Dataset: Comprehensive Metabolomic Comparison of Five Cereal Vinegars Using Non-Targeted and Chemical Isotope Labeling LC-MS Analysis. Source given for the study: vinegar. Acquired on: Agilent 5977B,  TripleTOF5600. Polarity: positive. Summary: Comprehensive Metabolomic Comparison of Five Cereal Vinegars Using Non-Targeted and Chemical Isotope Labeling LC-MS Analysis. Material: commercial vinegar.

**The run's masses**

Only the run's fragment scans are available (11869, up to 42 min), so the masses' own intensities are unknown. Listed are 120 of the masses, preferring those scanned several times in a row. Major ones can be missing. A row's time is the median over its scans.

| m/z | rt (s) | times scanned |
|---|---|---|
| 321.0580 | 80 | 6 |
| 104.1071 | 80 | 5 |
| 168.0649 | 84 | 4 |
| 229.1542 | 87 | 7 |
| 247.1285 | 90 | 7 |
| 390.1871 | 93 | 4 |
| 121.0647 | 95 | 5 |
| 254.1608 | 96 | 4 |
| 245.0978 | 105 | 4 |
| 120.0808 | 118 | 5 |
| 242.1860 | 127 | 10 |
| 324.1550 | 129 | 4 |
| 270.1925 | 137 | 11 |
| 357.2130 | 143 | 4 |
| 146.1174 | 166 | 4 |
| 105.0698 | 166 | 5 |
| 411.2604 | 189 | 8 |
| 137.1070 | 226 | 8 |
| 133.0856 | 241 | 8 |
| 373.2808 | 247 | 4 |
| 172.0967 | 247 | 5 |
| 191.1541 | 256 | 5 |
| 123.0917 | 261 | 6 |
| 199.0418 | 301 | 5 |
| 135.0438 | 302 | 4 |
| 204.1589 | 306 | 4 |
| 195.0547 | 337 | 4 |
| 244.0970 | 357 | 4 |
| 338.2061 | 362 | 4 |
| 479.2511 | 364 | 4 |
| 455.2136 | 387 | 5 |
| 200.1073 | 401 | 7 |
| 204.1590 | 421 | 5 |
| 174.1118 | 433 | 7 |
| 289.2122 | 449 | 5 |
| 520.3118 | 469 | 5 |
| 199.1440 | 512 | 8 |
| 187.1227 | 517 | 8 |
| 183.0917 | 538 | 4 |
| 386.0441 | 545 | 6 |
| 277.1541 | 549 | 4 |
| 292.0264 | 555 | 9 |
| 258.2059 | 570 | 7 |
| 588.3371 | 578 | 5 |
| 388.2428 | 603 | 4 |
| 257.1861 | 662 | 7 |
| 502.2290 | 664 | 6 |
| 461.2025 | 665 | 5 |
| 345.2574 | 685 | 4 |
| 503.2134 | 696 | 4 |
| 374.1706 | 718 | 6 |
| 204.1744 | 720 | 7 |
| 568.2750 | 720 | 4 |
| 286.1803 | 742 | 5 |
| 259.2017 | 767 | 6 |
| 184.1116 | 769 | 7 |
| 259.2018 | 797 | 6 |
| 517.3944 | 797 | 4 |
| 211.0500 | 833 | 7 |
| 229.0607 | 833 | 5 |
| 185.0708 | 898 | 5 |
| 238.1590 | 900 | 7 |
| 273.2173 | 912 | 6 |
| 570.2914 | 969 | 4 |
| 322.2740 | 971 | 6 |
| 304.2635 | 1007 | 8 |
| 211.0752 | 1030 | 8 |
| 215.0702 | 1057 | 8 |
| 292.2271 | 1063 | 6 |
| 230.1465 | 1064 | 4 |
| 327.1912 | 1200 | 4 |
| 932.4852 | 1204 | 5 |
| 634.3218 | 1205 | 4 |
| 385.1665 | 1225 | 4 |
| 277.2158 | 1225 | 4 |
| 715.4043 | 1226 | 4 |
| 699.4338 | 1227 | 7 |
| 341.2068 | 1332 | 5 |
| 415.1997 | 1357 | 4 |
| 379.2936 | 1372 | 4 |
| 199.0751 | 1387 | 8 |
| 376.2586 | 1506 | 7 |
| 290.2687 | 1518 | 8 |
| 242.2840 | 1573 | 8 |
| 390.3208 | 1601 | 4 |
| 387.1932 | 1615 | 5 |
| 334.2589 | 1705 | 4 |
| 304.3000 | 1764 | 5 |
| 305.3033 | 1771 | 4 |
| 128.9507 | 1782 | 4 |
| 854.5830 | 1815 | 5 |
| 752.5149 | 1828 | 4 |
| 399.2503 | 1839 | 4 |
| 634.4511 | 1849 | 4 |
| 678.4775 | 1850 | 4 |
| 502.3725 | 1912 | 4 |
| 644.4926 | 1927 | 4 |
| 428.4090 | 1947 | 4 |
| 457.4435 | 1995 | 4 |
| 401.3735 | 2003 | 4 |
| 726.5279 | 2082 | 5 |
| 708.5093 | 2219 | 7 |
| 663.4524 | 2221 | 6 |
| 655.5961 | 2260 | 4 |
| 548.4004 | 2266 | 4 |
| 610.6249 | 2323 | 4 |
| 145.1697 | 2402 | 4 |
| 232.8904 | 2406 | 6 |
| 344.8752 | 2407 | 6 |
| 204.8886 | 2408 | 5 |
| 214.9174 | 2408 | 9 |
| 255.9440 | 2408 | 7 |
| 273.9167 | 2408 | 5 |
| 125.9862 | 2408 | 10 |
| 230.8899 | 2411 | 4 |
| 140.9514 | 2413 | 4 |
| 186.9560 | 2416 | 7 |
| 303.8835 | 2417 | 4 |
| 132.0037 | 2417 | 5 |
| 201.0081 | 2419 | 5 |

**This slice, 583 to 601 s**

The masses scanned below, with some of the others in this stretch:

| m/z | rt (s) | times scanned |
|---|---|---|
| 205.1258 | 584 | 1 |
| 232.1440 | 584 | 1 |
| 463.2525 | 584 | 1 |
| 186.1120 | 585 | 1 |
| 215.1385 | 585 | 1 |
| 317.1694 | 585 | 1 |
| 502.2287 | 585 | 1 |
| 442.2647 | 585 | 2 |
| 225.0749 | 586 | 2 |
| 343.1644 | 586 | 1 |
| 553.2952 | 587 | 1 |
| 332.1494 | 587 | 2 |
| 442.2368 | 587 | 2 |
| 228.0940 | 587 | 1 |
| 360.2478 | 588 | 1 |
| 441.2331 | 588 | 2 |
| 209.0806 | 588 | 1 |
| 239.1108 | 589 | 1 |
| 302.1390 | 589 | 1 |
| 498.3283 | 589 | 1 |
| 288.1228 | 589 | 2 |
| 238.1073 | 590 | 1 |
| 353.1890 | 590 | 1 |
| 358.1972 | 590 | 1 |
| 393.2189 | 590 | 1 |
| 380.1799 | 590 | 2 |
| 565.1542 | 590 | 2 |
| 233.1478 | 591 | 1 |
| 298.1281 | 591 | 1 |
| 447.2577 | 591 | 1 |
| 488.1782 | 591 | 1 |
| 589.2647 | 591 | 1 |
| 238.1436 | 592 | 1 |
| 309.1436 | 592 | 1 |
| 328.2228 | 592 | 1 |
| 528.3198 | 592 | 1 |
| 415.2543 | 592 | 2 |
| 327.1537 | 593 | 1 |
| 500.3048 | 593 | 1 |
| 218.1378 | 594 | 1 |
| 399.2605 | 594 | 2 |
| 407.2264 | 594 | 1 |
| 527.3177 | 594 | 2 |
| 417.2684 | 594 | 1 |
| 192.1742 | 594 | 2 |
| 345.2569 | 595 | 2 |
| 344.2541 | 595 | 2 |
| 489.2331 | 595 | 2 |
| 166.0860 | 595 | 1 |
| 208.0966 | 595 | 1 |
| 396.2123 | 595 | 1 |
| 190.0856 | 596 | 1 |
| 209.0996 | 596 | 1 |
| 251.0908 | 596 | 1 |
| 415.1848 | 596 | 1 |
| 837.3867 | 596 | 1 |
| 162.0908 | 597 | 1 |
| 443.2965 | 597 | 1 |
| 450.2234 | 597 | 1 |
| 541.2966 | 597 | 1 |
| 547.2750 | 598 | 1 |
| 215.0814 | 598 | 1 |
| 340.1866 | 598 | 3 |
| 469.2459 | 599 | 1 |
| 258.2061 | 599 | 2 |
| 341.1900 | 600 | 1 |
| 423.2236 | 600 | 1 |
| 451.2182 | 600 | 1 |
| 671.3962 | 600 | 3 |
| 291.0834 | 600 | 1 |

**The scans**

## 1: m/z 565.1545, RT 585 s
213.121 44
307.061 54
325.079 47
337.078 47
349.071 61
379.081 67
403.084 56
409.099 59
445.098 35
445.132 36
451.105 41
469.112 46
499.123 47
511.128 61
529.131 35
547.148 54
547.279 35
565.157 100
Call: Composition C26H29O14+; not identified further. Class: Flavonoids.
Peak formulas, by exact mass:
  307.061: C18H11O5+
  325.079: C11H17O11+
  337.078: C12H17O11+
  409.099: C15H21O13+
  445.098: C18H21O13+
  445.132: C19H25O12+
  451.105: C24H19O9+
  469.112: C24H21O10+
  499.123: C25H23O11+
  529.131: C26H25O12+ (loss of 2 H2O)
  547.148: C26H27O13+ (loss of H2O)
  565.157: C26H29O14+ (precursor)

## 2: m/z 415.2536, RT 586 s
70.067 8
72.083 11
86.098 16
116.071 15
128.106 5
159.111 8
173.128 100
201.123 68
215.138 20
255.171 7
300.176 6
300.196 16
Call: C19H35N4O6+; most likely C19H34N4O6 as [M+H]+. No structure assigned.
Peak formulas, by exact mass:
  116.071: C5H10NO2+
  173.128: C8H17N2O2+
  201.123: C9H17N2O3+
  215.138: C10H19N2O3+
  255.171: C13H23N2O3+

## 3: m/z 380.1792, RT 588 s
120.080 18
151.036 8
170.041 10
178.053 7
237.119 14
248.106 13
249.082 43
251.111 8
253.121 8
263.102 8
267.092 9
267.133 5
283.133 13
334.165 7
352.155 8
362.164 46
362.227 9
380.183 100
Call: Best ion formula, uncertain: C18H26N3O6+. A better scan would help confirm this.

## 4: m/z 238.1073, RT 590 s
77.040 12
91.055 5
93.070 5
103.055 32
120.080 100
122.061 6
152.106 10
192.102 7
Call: C12H16NO4+; most likely C12H15NO4 as [M+H]+. No structure assigned.
Peak formulas, by exact mass:
  91.055: C7H7+
  93.070: C7H9+
  103.055: C8H7+
  120.080: C8H10N+
  122.061: C7H8NO+
  152.106: C9H14NO+ (loss of C3H2O3)
  192.102: C11H14NO2+ (loss of CH2O2)
Candidates for C12H15NO4 [M+H]+, with the chance of each:
  N-lactoyl-phenylalanine, CC(O)C(=O)NC(Cc1ccccc1)C(=O)O, p=6%
  2-[(2S)-2-amino-3-phenylpropanoyl]oxypropanoic acid, CC(OC(=O)C(N)Cc1ccccc1)C(=O)O, p=4%
  other, p=90%

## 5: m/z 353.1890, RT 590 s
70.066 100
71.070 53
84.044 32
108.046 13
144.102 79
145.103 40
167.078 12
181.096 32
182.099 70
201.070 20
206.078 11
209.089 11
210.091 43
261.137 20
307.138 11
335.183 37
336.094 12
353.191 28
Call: C17H26N3O5+; most likely C17H25N3O5 as [M+H]+. No structure assigned. The selected precursor is its M+1 isotope peak.

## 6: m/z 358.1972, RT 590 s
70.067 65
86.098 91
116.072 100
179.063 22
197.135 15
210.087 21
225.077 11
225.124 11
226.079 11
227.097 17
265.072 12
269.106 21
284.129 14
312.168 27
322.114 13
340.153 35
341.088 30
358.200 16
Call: C16H28N3O6+; most likely C16H27N3O6 as [M+H]+. No structure assigned.
Peak formulas, by exact mass:
  86.098: C5H12N+
  116.072: C5H10NO2+
  210.087: C9H12N3O3+
  225.077: C11H13O5+
  225.124: C11H17N2O3+
  358.200: C16H28N3O6+ (precursor)
Candidates, with the chance of each:
  Ile-Glu-Pro, CCC(C)C(N)C(=O)NC(CCC(=O)O)C(=O)N1CCCC1C(=O)O as [M+H]+, p=9%
  Leu-Glu-Pro, CC(C)CC(N)C(=O)NC(CCC(=O)O)C(=O)N1CCCC1C(=O)O as [M+H]+, p=7%
  Glu-Ile-Pro, CCC(C)C(NC(=O)C(N)CCC(=O)O)C(=O)N1CCCC1C(=O)O as [M+H]+, p=7%
  CCC(C)C(NC(=O)C1OC1C(C)=O)C(=O)N1CCCC1C(=O)O as [M+NH4]+, p=4%
  other, p=73%

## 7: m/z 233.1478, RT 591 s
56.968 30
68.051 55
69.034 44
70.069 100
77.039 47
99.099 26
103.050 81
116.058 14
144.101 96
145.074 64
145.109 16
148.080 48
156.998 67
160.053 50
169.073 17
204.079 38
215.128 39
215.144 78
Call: Low-mass fragments fit 103.050 C3H7N2O2+. No formula scored well. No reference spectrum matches.

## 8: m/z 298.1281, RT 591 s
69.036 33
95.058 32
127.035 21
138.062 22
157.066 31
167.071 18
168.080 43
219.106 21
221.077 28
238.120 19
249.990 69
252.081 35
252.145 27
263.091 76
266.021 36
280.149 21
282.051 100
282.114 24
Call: Neutral losses: H2O + NH3 to 263.091. No formula scored well. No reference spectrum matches.

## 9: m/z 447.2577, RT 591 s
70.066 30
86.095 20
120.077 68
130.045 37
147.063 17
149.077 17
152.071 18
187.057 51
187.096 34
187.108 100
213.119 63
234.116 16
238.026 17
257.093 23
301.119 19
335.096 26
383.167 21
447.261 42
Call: Low-mass fragments fit 152.071 C8H10NO2+, 70.066 C4H8N+. No formula scored well. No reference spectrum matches.

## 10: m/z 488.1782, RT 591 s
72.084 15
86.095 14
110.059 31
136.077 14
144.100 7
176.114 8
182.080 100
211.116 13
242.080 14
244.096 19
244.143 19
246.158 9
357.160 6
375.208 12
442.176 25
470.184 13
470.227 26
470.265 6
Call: Neutral losses: CH2O2 to 442.176. Low-mass fragments fit 136.077 C8H10NO+. Candidate ion formulas, none certain: C25H27N3NaO6+ 0.09. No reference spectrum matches.

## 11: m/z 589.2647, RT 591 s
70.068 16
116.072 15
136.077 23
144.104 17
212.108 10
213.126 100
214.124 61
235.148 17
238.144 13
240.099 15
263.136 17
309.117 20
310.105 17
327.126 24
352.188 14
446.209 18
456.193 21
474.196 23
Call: Low-mass fragments fit 136.077 C8H10NO+, 116.072 C5H10NO2+. No formula scored well. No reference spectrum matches.

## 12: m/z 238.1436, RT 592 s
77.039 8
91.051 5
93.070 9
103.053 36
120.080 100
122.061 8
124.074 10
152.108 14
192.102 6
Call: C13H20NO3+; most likely C13H19NO3 as [M+H]+. No structure assigned. Class: Carboxylic acids and derivatives.
Peak formulas, by exact mass:
  77.039: C6H5+
  93.070: C7H9+
  103.053: C8H7+
  120.080: C8H10N+
  122.061: C7H8NO+
  192.102: C11H14NO2+ (loss of C2H6O)

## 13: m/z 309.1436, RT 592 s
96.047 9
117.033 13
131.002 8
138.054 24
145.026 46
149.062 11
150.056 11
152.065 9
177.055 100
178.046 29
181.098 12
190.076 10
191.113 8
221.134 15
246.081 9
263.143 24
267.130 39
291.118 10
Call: C15H21N2O5+; most likely C15H20N2O5 as [M+H]+. No structure assigned.

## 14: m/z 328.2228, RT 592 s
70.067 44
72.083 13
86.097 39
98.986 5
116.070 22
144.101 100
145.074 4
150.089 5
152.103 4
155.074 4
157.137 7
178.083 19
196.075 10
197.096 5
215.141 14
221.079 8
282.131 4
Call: C16H30N3O4+; most likely C16H29N3O4 as [M+H]+. No structure assigned.
Peak formulas, by exact mass:
  86.097: C5H12N+
  116.070: C5H10NO2+
  144.101: C7H14NO2+
  152.103: C4H14N3O3+
  178.083: C5H12N3O4+
  215.141: C10H19N2O3+

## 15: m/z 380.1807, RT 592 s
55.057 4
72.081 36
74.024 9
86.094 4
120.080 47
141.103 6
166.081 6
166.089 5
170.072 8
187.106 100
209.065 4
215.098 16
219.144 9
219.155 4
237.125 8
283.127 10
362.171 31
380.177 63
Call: Neutral losses: H2O to 362.171. Low-mass fragments fit 74.024 C2H4NO2+, 72.081 C4H10N+. No formula scored well. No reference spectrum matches.

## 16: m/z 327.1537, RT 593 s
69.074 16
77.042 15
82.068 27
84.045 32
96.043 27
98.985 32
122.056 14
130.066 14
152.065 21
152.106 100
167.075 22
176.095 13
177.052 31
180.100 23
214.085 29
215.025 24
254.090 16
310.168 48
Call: Best ion formula, uncertain: C15H23N2O6+. Another ion of the same compound would help confirm this.
Peak formulas, by exact mass:
  84.045: C4H6NO+
  96.043: C5H6NO+
  130.066: C9H8N+
  152.106: C9H14NO+
  177.052: C5H9N2O5+
  214.085: C13H12NO2+

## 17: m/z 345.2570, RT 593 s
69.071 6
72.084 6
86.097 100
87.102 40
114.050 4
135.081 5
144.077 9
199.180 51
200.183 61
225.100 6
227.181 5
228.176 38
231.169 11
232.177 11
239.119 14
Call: [M+H]+ of C17H33N3O4; a weak lead is Leu-Ile-Val, CCC(C)C(NC(=O)C(N)CC(C)C)C(=O)NC(C(=O)O)C(C)C or something close to it. The selected precursor is its M+1 isotope peak.

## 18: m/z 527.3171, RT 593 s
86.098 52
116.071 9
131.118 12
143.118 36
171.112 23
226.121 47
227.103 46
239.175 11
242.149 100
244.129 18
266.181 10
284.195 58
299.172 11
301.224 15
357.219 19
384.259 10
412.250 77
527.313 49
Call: C24H43N6O7+; most likely C24H42N6O7 as [M+H]+. No structure assigned. Class: Carboxylic acids and derivatives.
Peak formulas, by exact mass:
  116.071: C5H10NO2+
  131.118: C6H15N2O+
  143.118: C7H15N2O+
  171.112: C8H15N2O2+
  239.175: C13H23N2O2+
  242.149: C11H20N3O3+
  244.129: C10H18N3O4+
  266.181: C9H24N5O4+
  299.172: C13H23N4O4+
  301.224: C14H29N4O3+
  357.219: C21H29N2O3+
  384.259: C18H34N5O4+
  527.313: C24H43N6O7+ (precursor)

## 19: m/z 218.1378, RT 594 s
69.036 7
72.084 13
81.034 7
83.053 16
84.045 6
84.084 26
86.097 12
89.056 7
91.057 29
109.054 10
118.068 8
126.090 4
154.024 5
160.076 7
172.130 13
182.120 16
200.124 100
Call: Best ion formula, uncertain: C10H20NO4+.

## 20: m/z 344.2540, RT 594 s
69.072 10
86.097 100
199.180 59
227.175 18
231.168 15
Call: C17H34N3O4+; most likely C17H33N3O4 as [M+H]+. No structure assigned.
Peak formulas, by exact mass:
  86.097: C5H12N+
  199.180: C11H23N2O+
  227.175: C12H23N2O2+
Candidates for C17H33N3O4 [M+H]+, with the chance of each:
  Ile-Ile-Val, CCC(C)C(N)C(=O)NC(C(=O)NC(C(=O)O)C(C)C)C(C)CC, p=18%
  Leu-Ile-Val, CCC(C)C(NC(=O)C(N)CC(C)C)C(=O)NC(C(=O)O)C(C)C, p=7%
  Ile-Leu-Val, CCC(C)C(N)C(=O)NC(CC(C)C)C(=O)NC(C(=O)O)C(C)C, p=7%
  Leu-Leu-Val, CC(C)CC(N)C(=O)NC(CC(C)C)C(=O)NC(C(=O)O)C(C)C, p=5%
  other, p=63%

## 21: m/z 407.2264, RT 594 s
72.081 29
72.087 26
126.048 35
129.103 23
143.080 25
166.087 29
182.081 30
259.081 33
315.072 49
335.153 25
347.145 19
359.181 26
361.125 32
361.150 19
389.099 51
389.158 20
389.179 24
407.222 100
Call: Low-mass fragments fit 129.103 C6H13N2O+, 72.081 C4H10N+. No formula scored well. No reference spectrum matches.

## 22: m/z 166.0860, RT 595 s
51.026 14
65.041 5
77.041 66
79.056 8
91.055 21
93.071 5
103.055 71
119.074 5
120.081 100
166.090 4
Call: Phenylalanine, C9H11NO2, [M+H]+, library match (level 2). SMILES NC(Cc1ccccc1)C(=O)O No standard was run, so an isomer is possible. Class: Organic acids and derivatives / Carboxylic acids and derivatives.
Peak formulas, by exact mass:
  91.055: C7H7+ benzyl/tropylium
  93.071: C7H9+ (*Cc1ccccc1)
  103.055: C8H7+ (loss of CH5NO2)
  120.081: C8H10N+ phenylalanine immonium

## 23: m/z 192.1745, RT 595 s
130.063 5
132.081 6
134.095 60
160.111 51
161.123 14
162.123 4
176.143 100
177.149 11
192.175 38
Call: Best ion formula, uncertain: C13H22N+. This spectrum alone may not be enough to confirm it.
Peak formulas, by exact mass:
  134.095: C9H12N+ (loss of C4H10)
  176.143: C12H18N+ (loss of CH4)
  192.175: C13H22N+ (precursor)

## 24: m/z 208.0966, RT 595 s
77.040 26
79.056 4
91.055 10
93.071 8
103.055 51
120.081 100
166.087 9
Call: Level 2: N-acetylphenylalanine | C11H13NO3 | [M+H]+ | CC(=O)NC(Cc1ccccc1)C(=O)O. Compound class: Organic acids and derivatives > Carboxylic acids and derivatives.
Peak formulas, by exact mass:
  91.055: C7H7+ benzyl/tropylium
  93.071: C7H9+ (*Cc1ccccc1)
  103.055: C8H7+
  120.081: C8H10N+ phenylalanine immonium

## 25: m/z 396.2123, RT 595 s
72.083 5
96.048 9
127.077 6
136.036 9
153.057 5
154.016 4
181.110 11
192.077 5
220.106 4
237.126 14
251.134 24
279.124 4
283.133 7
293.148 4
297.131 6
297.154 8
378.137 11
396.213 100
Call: No formula scored well. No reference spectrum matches.

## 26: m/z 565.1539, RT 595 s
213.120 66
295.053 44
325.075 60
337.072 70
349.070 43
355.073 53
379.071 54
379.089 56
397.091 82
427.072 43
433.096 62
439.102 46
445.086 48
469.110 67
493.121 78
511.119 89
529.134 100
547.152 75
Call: Composition C26H29O14+; not identified further.

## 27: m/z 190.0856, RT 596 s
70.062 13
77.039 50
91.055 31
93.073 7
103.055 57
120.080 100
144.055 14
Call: Appears at about the same time as scan 24, and together they fit one molecule, C11H13NO3, as [M+H]+ there and [M+H-H2O]+ here. That would make the ion C11H12NO2+.
Peak formulas, by exact mass:
  77.039: C6H5+
  91.055: C7H7+ (loss of C4H5NO2)
  103.055: C8H7+ (loss of C3H5NO2)
  120.080: C8H10N+ (loss of C3H2O2)

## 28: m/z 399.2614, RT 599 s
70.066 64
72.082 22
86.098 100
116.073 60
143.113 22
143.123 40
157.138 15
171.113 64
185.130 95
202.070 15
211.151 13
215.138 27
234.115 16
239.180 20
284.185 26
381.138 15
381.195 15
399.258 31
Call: Best ion formula, uncertain: C19H35N4O5+.
Peak formulas, by exact mass:
  70.066: C4H8N+
  72.082: C4H10N+
  171.113: C8H15N2O2+
  185.130: C9H17N2O2+
  202.070: C8H12NO5+
  215.138: C10H19N2O3+
  284.185: C15H26NO4+
  399.258: C19H35N4O5+ (precursor)

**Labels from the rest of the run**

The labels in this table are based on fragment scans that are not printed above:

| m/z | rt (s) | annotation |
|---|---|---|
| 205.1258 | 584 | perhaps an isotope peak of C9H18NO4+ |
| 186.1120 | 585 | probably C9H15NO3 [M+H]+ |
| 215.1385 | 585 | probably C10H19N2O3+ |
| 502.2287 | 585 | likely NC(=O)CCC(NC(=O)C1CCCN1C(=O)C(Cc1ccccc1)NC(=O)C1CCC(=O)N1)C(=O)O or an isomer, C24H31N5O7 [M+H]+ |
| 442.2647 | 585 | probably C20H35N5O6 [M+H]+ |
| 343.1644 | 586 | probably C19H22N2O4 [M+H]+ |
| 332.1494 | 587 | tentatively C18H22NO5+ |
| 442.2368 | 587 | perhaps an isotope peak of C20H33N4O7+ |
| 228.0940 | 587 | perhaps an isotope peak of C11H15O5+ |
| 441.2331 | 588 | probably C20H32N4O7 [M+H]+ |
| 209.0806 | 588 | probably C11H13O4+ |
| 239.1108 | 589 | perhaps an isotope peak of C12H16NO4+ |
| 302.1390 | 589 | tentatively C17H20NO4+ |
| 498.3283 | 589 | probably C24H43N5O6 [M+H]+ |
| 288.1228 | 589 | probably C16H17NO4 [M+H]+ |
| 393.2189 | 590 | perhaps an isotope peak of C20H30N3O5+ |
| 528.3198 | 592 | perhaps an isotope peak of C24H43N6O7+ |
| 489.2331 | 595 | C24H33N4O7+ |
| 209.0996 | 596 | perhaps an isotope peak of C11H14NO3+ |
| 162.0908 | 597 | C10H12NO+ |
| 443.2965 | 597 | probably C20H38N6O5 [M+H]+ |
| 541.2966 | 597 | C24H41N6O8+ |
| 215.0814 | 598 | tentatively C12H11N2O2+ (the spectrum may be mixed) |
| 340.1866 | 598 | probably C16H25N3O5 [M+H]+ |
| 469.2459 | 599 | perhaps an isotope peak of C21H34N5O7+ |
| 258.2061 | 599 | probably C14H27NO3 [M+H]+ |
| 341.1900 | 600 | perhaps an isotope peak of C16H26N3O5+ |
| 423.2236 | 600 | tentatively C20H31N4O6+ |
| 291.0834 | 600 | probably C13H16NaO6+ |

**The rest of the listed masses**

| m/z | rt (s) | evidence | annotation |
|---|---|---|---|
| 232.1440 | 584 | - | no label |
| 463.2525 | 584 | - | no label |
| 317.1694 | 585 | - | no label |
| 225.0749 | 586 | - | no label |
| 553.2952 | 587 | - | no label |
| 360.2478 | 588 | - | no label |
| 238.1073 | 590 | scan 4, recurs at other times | probably C12H15NO4 [M+H]+ (perhaps background, or a peak's tail) |
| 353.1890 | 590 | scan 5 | perhaps an isotope peak of C17H26N3O5+ |
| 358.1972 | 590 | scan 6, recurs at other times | probably C16H27N3O6 [M+H]+ (perhaps background, or a peak's tail) |
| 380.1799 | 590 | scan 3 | tentatively C18H26N3O6+ |
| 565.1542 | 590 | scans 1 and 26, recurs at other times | C26H29O14+ (perhaps background, or a peak's tail) |
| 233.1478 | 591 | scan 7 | no label |
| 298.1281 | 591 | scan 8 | no label |
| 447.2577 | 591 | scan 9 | no label |
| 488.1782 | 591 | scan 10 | no label |
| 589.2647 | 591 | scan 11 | no label |
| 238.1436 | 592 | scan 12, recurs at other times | probably C13H19NO3 [M+H]+ (perhaps background, or a peak's tail) |
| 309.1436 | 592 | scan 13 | probably C15H20N2O5 [M+H]+ |
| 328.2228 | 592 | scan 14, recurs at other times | probably C16H29N3O4 [M+H]+ (perhaps background, or a peak's tail) |
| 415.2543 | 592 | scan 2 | probably C19H34N4O6 [M+H]+ |
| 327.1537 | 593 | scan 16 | tentatively C15H23N2O6+ |
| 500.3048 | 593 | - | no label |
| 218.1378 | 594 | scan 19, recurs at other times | tentatively C10H20NO4+ (perhaps background, or a peak's tail) |
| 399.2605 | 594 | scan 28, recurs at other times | tentatively C19H35N4O5+ (perhaps background, or a peak's tail) |
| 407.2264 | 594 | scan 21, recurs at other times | no label (perhaps background, or a peak's tail) |
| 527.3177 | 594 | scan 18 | probably C24H42N6O7 [M+H]+ |
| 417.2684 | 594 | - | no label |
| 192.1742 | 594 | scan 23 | tentatively C13H22N+ |
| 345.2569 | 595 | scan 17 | perhaps an isotope peak of C17H34N3O4+ |
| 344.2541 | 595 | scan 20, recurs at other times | probably C17H33N3O4 [M+H]+ (perhaps background, or a peak's tail) |
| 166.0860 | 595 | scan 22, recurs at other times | putatively Phenylalanine, C9H11NO2 [M+H]+ (perhaps background, or a peak's tail) |
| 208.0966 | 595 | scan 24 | putatively N-acetylphenylalanine, C11H13NO3 [M+H]+ |
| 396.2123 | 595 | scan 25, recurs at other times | no label (perhaps background, or a peak's tail) |
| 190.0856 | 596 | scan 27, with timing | probably [M+H-H2O]+ of the molecule that gives 208.0966 (putatively N-acetylphenylalanine) |
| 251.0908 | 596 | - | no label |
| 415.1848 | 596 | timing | probably [2M+H]+ of the molecule that gives 208.0966 (putatively N-acetylphenylalanine) |
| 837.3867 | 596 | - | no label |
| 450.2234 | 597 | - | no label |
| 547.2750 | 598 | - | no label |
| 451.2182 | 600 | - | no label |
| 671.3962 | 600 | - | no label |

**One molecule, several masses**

- At 595 s, 3 masses probably come from one molecule, putatively N-acetylphenylalanine (C11H13NO3): 208.0966 [M+H]+, 190.0856 [M+H-H2O]+ and 415.1848 [2M+H]+.